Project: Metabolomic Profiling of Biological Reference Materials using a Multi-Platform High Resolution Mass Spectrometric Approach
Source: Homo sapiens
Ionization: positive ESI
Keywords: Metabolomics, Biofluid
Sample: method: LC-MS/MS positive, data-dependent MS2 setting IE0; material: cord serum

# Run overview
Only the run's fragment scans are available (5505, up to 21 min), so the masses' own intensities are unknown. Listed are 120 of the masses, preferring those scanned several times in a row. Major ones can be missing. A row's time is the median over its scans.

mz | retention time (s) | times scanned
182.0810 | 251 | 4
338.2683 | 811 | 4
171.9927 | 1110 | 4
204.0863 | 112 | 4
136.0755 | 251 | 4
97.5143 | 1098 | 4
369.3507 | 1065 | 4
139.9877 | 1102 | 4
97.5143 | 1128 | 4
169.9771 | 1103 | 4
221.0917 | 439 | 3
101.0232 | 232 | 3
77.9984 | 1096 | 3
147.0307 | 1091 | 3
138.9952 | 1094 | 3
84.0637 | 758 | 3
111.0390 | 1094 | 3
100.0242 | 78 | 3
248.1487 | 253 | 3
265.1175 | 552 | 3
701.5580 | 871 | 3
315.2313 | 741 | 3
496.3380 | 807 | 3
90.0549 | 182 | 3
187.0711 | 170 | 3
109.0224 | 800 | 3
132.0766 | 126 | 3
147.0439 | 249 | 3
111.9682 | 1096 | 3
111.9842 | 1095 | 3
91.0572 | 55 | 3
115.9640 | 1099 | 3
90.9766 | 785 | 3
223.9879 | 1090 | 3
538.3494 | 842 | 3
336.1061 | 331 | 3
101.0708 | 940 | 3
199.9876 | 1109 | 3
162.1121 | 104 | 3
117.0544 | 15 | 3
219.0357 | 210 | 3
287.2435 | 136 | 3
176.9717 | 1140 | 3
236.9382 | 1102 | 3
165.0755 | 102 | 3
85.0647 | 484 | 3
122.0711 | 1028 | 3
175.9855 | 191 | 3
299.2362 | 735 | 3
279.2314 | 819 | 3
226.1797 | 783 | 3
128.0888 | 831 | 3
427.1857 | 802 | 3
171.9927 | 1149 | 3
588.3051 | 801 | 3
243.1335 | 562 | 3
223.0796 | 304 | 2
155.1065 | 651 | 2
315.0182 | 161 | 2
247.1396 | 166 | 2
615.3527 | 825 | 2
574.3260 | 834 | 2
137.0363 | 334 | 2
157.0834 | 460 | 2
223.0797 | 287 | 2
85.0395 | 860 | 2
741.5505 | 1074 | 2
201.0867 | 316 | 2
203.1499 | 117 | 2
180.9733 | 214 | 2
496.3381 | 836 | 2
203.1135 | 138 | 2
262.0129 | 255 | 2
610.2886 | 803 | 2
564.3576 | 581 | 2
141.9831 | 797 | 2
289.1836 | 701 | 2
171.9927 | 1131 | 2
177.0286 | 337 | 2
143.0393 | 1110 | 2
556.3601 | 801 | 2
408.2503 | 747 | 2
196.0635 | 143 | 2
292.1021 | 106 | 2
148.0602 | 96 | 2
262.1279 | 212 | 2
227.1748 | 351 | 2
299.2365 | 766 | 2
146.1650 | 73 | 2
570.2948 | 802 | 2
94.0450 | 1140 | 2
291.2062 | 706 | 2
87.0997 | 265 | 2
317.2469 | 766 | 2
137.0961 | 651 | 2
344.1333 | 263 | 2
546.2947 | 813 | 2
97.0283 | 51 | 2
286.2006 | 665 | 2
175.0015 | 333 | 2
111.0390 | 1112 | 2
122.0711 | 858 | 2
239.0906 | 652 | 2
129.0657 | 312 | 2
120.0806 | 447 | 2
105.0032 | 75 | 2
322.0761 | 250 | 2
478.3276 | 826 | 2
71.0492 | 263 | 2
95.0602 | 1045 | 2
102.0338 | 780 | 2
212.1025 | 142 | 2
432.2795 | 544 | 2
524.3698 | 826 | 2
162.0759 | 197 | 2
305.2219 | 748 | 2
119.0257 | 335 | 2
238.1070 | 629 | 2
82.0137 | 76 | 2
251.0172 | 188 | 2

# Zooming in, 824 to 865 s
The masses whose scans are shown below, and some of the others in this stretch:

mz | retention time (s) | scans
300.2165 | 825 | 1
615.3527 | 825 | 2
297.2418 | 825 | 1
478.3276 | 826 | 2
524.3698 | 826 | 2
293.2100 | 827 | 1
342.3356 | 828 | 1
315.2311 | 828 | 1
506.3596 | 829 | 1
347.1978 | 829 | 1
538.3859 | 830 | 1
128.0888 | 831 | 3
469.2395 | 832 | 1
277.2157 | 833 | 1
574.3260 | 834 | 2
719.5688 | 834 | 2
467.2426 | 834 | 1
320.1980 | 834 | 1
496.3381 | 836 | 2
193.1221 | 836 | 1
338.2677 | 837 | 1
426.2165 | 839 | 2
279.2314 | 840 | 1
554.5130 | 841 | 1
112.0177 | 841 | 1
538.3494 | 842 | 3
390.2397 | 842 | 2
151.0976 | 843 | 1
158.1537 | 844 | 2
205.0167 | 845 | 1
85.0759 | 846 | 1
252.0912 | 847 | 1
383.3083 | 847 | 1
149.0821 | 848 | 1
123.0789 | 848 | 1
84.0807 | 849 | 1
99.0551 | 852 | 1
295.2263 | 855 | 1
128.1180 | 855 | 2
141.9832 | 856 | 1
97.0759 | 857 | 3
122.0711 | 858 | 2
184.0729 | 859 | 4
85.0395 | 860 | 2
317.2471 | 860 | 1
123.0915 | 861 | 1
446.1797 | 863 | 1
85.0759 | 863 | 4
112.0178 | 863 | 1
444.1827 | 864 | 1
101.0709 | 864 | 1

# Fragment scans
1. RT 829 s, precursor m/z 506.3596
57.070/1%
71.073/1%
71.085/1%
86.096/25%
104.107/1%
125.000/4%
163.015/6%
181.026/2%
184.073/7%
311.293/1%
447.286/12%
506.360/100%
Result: Composition C26H53NO6P+; not identified further. (p = 1.00). Class: Glycerophospholipids.
Annotated peaks: m/z 506.360 precursor; m/z 447.286 C23H44O6P+ (loss of C3H9N); m/z 184.073 C5H15NO4P+; m/z 181.026 C5H10O5P+; m/z 163.015 C5H8O4P+; m/z 125.000 C2H6O4P+; m/z 104.107 C5H14NO+; m/z 86.096 C5H12N+; m/z 57.070 C4H9+

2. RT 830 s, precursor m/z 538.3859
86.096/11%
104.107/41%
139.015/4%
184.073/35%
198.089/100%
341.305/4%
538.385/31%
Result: [M+H]+ of LPC 19:0, C27H56NO7P (rule-based lipid annotation).
Annotated peaks: m/z 538.385 precursor; m/z 341.305 C21H41O3+ (loss of C6H16NO4P); m/z 198.089 C6H17NO4P+; m/z 184.073 C5H15NO4P+; m/z 104.107 C5H14NO+; m/z 86.096 C5H12N+

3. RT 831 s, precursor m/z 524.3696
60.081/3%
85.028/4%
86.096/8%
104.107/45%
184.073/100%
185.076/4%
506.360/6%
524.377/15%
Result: Level 3: LPC 18:0 | C26H54NO7P | [M+H]+. Branching and the place of the chain on the backbone are not determined.
Annotated peaks: m/z 506.360 C26H53NO6P+ (loss of H2O); m/z 184.073 C5H15NO4P+; m/z 104.107 C5H14NO+; m/z 86.096 C5H12N+

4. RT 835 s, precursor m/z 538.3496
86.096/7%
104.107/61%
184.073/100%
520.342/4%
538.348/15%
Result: [M+H]+ of LPC 18:1;O, C26H52NO8P. (p = 0.91).
Annotated peaks: m/z 538.348 precursor; m/z 184.073 C5H15NO4P+; m/z 104.107 C5H14NO+; m/z 86.096 C5H12N+

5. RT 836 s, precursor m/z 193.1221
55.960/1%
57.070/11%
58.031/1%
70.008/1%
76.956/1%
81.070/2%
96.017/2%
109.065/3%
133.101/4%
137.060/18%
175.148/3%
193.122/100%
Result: C12H17O2+; most likely C12H16O2 as [M+H]+. No structure assigned. (p = 0.93). Class: Benzene and substituted derivatives.
Structure candidates for C12H16O2 [M+H]+, most likely first: 0.10 3-tert-butyl-4-methoxybenzaldehyde, COc1ccc(C=O)cc1C(C)(C)C; 0.05 5-tert-butyl-2-methoxybenzaldehyde, COc1ccc(C(C)(C)C)cc1C=O; 0.85 something else
Annotated peaks: m/z 193.122 precursor; m/z 137.060 C8H9O2+ (loss of C4H8); m/z 133.101 C10H13+ (loss of C2H4O2); m/z 109.065 C7H9O+ (loss of C5H8O); m/z 81.070 C6H9+ (loss of C6H8O2); m/z 57.070 C4H9+ (loss of C8H8O2)

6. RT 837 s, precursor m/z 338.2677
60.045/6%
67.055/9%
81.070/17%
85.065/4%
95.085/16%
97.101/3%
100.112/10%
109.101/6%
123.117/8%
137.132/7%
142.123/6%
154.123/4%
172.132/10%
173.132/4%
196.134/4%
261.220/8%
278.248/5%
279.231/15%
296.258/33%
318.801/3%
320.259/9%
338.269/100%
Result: Composition C20H36NO3+; not identified further. (p = 0.99).
Annotated peaks: m/z 338.269 precursor; m/z 320.259 C20H34NO2+ (loss of H2O); m/z 296.258 C18H34NO2+ (loss of C2H2O); m/z 279.231 C18H31O2+ (loss of C2H5NO); m/z 278.248 C18H32NO+ (loss of C2H4O2); m/z 261.220 C18H29O+ (loss of C2H7NO2); m/z 196.134 C11H18NO2+ (loss of C9H18O); m/z 173.132 C13H17+; m/z 172.132 C9H18NO2+ (loss of C11H18O); m/z 154.123 C9H16NO+ (loss of C11H20O2); m/z 142.123 C8H16NO+ (loss of C12H20O2); m/z 137.132 C10H17+; m/z 123.117 C9H15+; m/z 109.101 C8H13+; m/z 100.112 C6H14N+; m/z 97.101 C7H13+; m/z 95.085 C7H11+; m/z 85.065 C5H9O+; m/z 81.070 C6H9+; m/z 67.055 C5H7+; m/z 60.045 C2H6NO+

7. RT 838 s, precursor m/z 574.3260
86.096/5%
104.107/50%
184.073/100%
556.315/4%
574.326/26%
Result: Composition C26H54ClNO8P+; not identified further. (p = 0.90). Class: Glycerophospholipids.
Structure candidates for C26H54ClNO8P [M]+, most likely first: 0.14 CCCCCCCCC(O)C(Cl)CCCCCCCC(=O)OC(CO)CO[P+]([O-])(O)OCC[N+](C)(C)C; 0.86 something else
Annotated peaks: m/z 574.326 precursor; m/z 556.315 C26H52ClNO7P+ (loss of H2O); m/z 104.107 C5H14NO+; m/z 86.096 C5H12N+

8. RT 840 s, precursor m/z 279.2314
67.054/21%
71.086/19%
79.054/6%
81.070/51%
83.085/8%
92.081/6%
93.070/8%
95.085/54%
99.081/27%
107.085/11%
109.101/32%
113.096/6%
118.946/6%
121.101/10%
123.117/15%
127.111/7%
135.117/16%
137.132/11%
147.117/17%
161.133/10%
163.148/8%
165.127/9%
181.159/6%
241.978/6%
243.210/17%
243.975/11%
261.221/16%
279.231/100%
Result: Composition C18H31O2+; not identified further. (p = 1.00).
Annotated peaks: m/z 279.231 precursor; m/z 261.221 C18H29O+ (loss of H2O); m/z 243.210 C18H27+ (loss of 2 H2O); m/z 181.159 C12H21O+ (loss of C6H10O); m/z 165.127 C11H17O+ (loss of C7H14O); m/z 163.148 C12H19+ (loss of C6H12O2); m/z 147.117 C11H15+ (loss of C7H16O2); m/z 137.132 C10H17+ (loss of C8H14O2); m/z 135.117 C10H15+ (loss of C8H16O2); m/z 127.111 C8H15O+ (loss of C10H16O); m/z 123.117 C9H15+ (loss of C9H16O2); m/z 121.101 C9H13+ (loss of C9H18O2); m/z 113.096 C7H13O+ (loss of C11H18O); m/z 109.101 C8H13+ (loss of C10H18O2); m/z 107.085 C8H11+ (loss of C10H20O2); m/z 99.081 C6H11O+ (loss of C12H20O); m/z 95.085 C7H11+ (loss of C11H20O2); m/z 93.070 C7H9+ (loss of C11H22O2); m/z 83.085 C6H11+ (loss of C12H20O2); m/z 81.070 C6H9+ (loss of C12H22O2); m/z 79.054 C6H7+; m/z 71.086 C5H11+; m/z 67.054 C5H7+

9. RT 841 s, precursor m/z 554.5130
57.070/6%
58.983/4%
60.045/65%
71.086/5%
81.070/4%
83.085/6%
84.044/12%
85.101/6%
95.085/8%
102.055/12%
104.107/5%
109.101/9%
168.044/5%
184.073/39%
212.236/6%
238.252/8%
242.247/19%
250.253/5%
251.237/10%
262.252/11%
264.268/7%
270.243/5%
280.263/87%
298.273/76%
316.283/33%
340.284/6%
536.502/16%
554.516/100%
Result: Level 4: C34H67NO4 | [M+H]+.
Annotated peaks: m/z 554.516 precursor; m/z 536.502 C34H66NO3+ (loss of H2O); m/z 340.284 C20H38NO3+; m/z 316.283 C18H38NO3+; m/z 298.273 C18H36NO2+; m/z 280.263 C18H34NO+; m/z 270.243 C16H32NO2+; m/z 264.268 C18H34N+; m/z 262.252 C18H32N+; m/z 251.237 C17H31O+; m/z 250.253 C17H32N+; m/z 242.247 C15H32NO+; m/z 238.252 C16H32N+; m/z 212.236 C14H30N+; m/z 109.101 C8H13+; m/z 104.107 C5H14NO+; m/z 102.055 C4H8NO2+; m/z 95.085 C7H11+; m/z 85.101 C6H13+; m/z 84.044 C4H6NO+; m/z 83.085 C6H11+; m/z 81.070 C6H9+; m/z 71.086 C5H11+; m/z 60.045 C2H6NO+; m/z 57.070 C4H9+

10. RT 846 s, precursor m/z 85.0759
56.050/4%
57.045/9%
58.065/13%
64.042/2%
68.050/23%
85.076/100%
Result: Composition C4H9N2+; not identified further. (p = 1.00).
Annotated peaks: m/z 85.076 precursor; m/z 68.050 C4H6N+ (loss of NH3); m/z 58.065 C3H8N+ (loss of HCN); m/z 57.045 C2H5N2+ (loss of C2H4); m/z 56.050 C3H6N+ (loss of CH3N)

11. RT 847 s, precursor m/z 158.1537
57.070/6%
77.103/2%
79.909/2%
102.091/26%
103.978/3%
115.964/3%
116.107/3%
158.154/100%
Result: C9H20NO+; most likely C9H19NO as [M+H]+. No structure assigned. (p = 0.95).
Annotated peaks: m/z 158.154 precursor; m/z 116.107 C6H14NO+ (loss of C3H6); m/z 102.091 C5H12NO+ (loss of C4H8); m/z 57.070 C4H9+ (loss of C5H11NO)

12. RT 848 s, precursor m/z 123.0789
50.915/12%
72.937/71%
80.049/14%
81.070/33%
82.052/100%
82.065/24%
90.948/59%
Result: Low-mass fragments fit 82.065 C5H8N+, 81.070 C6H9+, 80.049 C5H6N+. No confident formula. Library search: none.

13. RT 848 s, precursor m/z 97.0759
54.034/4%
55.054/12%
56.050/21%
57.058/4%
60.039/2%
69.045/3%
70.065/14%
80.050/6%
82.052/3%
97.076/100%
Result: Composition C5H9N2+; not identified further. (p = 1.00).
Annotated peaks: m/z 97.076 precursor; m/z 80.050 C5H6N+ (loss of NH3); m/z 70.065 C4H8N+ (loss of HCN); m/z 69.045 C3H5N2+ (loss of C2H4); m/z 56.050 C3H6N+ (loss of C2H3N); m/z 55.054 C4H7+ (loss of CH2N2); m/z 54.034 C3H4N+ (loss of C2H5N)

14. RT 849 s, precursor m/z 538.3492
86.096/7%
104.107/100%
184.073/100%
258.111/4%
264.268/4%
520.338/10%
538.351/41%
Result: [M+H]+ of LPC 18:1;O, C26H52NO8P. (p = 0.91).
Annotated peaks: m/z 538.351 precursor; m/z 520.338 C26H51NO7P+ (loss of H2O); m/z 184.073 C5H15NO4P+; m/z 104.107 C5H14NO+; m/z 86.096 C5H12N+

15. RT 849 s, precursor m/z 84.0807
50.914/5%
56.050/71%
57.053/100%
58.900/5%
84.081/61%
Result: C5H10N+; most likely C5H9N as [M+H]+. No structure assigned.

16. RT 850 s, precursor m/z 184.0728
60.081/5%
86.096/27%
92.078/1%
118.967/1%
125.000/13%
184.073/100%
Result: Composition C5H15NO4P+; not identified further. (p = 1.00).
Annotated peaks: m/z 184.073 precursor; m/z 125.000 C2H6O4P+ (loss of C3H9N); m/z 86.096 C5H12N+ (loss of H3PO4); m/z 60.081 C3H10N+ (loss of C2H5O4P)

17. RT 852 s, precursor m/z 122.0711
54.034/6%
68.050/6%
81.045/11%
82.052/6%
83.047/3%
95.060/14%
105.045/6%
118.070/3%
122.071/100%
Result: Composition C6H8N3+; not identified further. (p = 1.00).
Annotated peaks: m/z 122.071 precursor; m/z 105.045 C6H5N2+ (loss of NH3); m/z 95.060 C5H7N2+ (loss of HCN); m/z 81.045 C4H5N2+ (loss of C2H3N); m/z 68.050 C4H6N+ (loss of C2H2N2); m/z 54.034 C3H4N+ (loss of C3H4N2)

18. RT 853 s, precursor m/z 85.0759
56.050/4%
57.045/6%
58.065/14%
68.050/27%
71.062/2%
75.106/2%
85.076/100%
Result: Composition C4H9N2+; not identified further. (p = 1.00).
Annotated peaks: m/z 85.076 precursor; m/z 68.050 C4H6N+ (loss of NH3); m/z 58.065 C3H8N+ (loss of HCN); m/z 57.045 C2H5N2+ (loss of C2H4); m/z 56.050 C3H6N+ (loss of CH3N)

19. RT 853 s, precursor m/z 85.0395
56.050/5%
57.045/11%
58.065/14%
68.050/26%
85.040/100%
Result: C3H5N2O+; most likely C3H4N2O as [M+H]+. No structure assigned.

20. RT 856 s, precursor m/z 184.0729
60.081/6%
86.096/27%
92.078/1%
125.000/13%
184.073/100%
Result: Composition C5H15NO4P+; not identified further. (p = 1.00).
Annotated peaks: m/z 184.073 precursor; m/z 125.000 C2H6O4P+ (loss of C3H9N); m/z 86.096 C5H12N+ (loss of H3PO4); m/z 60.081 C3H10N+ (loss of C2H5O4P)

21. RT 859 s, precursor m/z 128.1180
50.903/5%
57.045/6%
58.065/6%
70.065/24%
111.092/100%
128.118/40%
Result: Composition C6H14N3+; not identified further. (p = 1.00).
Structure candidates for C6H13N3 [M+H]+, most likely first: 0.11 (2-methyl-1,4,5,6-tetrahydropyrimidin-6-yl)methanamine, CC1=NCCC(CN)N1; 0.06 3-(3-aminopropylamino)propanenitrile, N#CCCNCCCN; 0.83 something else
Annotated peaks: m/z 128.118 precursor; m/z 111.092 C6H11N2+ (loss of NH3); m/z 70.065 C4H8N+ (loss of C2H6N2); m/z 58.065 C3H8N+ (loss of C3H6N2); m/z 57.045 C2H5N2+ (loss of C4H9N)

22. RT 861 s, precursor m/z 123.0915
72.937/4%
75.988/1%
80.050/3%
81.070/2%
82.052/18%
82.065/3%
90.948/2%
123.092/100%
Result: C7H11N2+; most likely C7H10N2 as [M+H]+. No structure assigned. (p = 0.90).
Annotated peaks: m/z 123.092 precursor; m/z 82.065 C5H8N+ (loss of C2H3N); m/z 81.070 C6H9+ (loss of CH2N2); m/z 80.050 C5H6N+ (loss of C2H5N)

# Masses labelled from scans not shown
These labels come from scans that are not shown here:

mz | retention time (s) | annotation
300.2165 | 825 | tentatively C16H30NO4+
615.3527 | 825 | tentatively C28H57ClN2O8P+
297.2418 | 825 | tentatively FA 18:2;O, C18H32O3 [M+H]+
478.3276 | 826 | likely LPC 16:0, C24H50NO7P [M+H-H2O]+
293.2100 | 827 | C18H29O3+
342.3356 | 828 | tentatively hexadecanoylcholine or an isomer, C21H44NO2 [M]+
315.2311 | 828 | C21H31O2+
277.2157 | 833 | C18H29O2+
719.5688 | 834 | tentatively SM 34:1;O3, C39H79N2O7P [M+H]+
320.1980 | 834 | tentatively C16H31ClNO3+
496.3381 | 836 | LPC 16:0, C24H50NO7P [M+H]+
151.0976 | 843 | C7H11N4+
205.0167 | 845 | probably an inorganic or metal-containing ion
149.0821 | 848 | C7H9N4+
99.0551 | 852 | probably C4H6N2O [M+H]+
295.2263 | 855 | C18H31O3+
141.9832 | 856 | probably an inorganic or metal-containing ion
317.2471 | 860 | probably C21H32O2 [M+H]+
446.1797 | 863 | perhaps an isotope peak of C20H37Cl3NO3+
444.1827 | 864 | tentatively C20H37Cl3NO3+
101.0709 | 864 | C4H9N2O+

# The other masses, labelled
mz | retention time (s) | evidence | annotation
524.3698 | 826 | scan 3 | LPC 18:0, C26H54NO7P [M+H]+
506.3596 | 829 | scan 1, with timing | probably [M+H-H2O]+ of the molecule that gives 524.3698 (LPC 18:0)
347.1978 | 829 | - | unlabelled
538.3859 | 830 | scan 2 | LPC 19:0, C27H56NO7P [M+H]+
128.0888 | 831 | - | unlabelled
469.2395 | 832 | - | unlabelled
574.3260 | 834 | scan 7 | C26H54ClNO8P+
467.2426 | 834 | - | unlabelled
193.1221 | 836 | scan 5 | probably C12H16O2 [M+H]+
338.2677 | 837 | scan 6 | C20H36NO3+
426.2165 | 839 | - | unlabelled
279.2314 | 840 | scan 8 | C18H31O2+
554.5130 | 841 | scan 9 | probably C34H67NO4 [M+H]+
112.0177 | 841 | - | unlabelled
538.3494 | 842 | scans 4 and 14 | LPC 18:1;O, C26H52NO8P [M+H]+
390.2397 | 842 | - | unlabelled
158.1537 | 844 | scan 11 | probably C9H19NO [M+H]+
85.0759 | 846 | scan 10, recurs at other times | C4H9N2+ (perhaps background, or a peak's tail)
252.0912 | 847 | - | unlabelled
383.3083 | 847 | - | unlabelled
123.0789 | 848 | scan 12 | unlabelled
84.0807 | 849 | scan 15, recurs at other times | probably C5H9N [M+H]+ (perhaps background, or a peak's tail)
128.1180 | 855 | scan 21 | C6H14N3+
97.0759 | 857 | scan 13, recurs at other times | C5H9N2+ (perhaps background, or a peak's tail)
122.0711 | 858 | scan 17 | C6H8N3+
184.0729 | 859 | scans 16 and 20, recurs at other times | C5H15NO4P+ (perhaps background, or a peak's tail)
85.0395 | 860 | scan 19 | probably C3H4N2O [M+H]+
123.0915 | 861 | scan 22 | probably C7H10N2 [M+H]+
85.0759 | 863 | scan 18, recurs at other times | C4H9N2+ (perhaps background, or a peak's tail)
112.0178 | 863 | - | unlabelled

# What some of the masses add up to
- At 826 s, 2 masses probably come from one molecule, LPC 18:0 (C26H54NO7P): 524.3698 [M+H]+ and 506.3596 [M+H-H2O]+.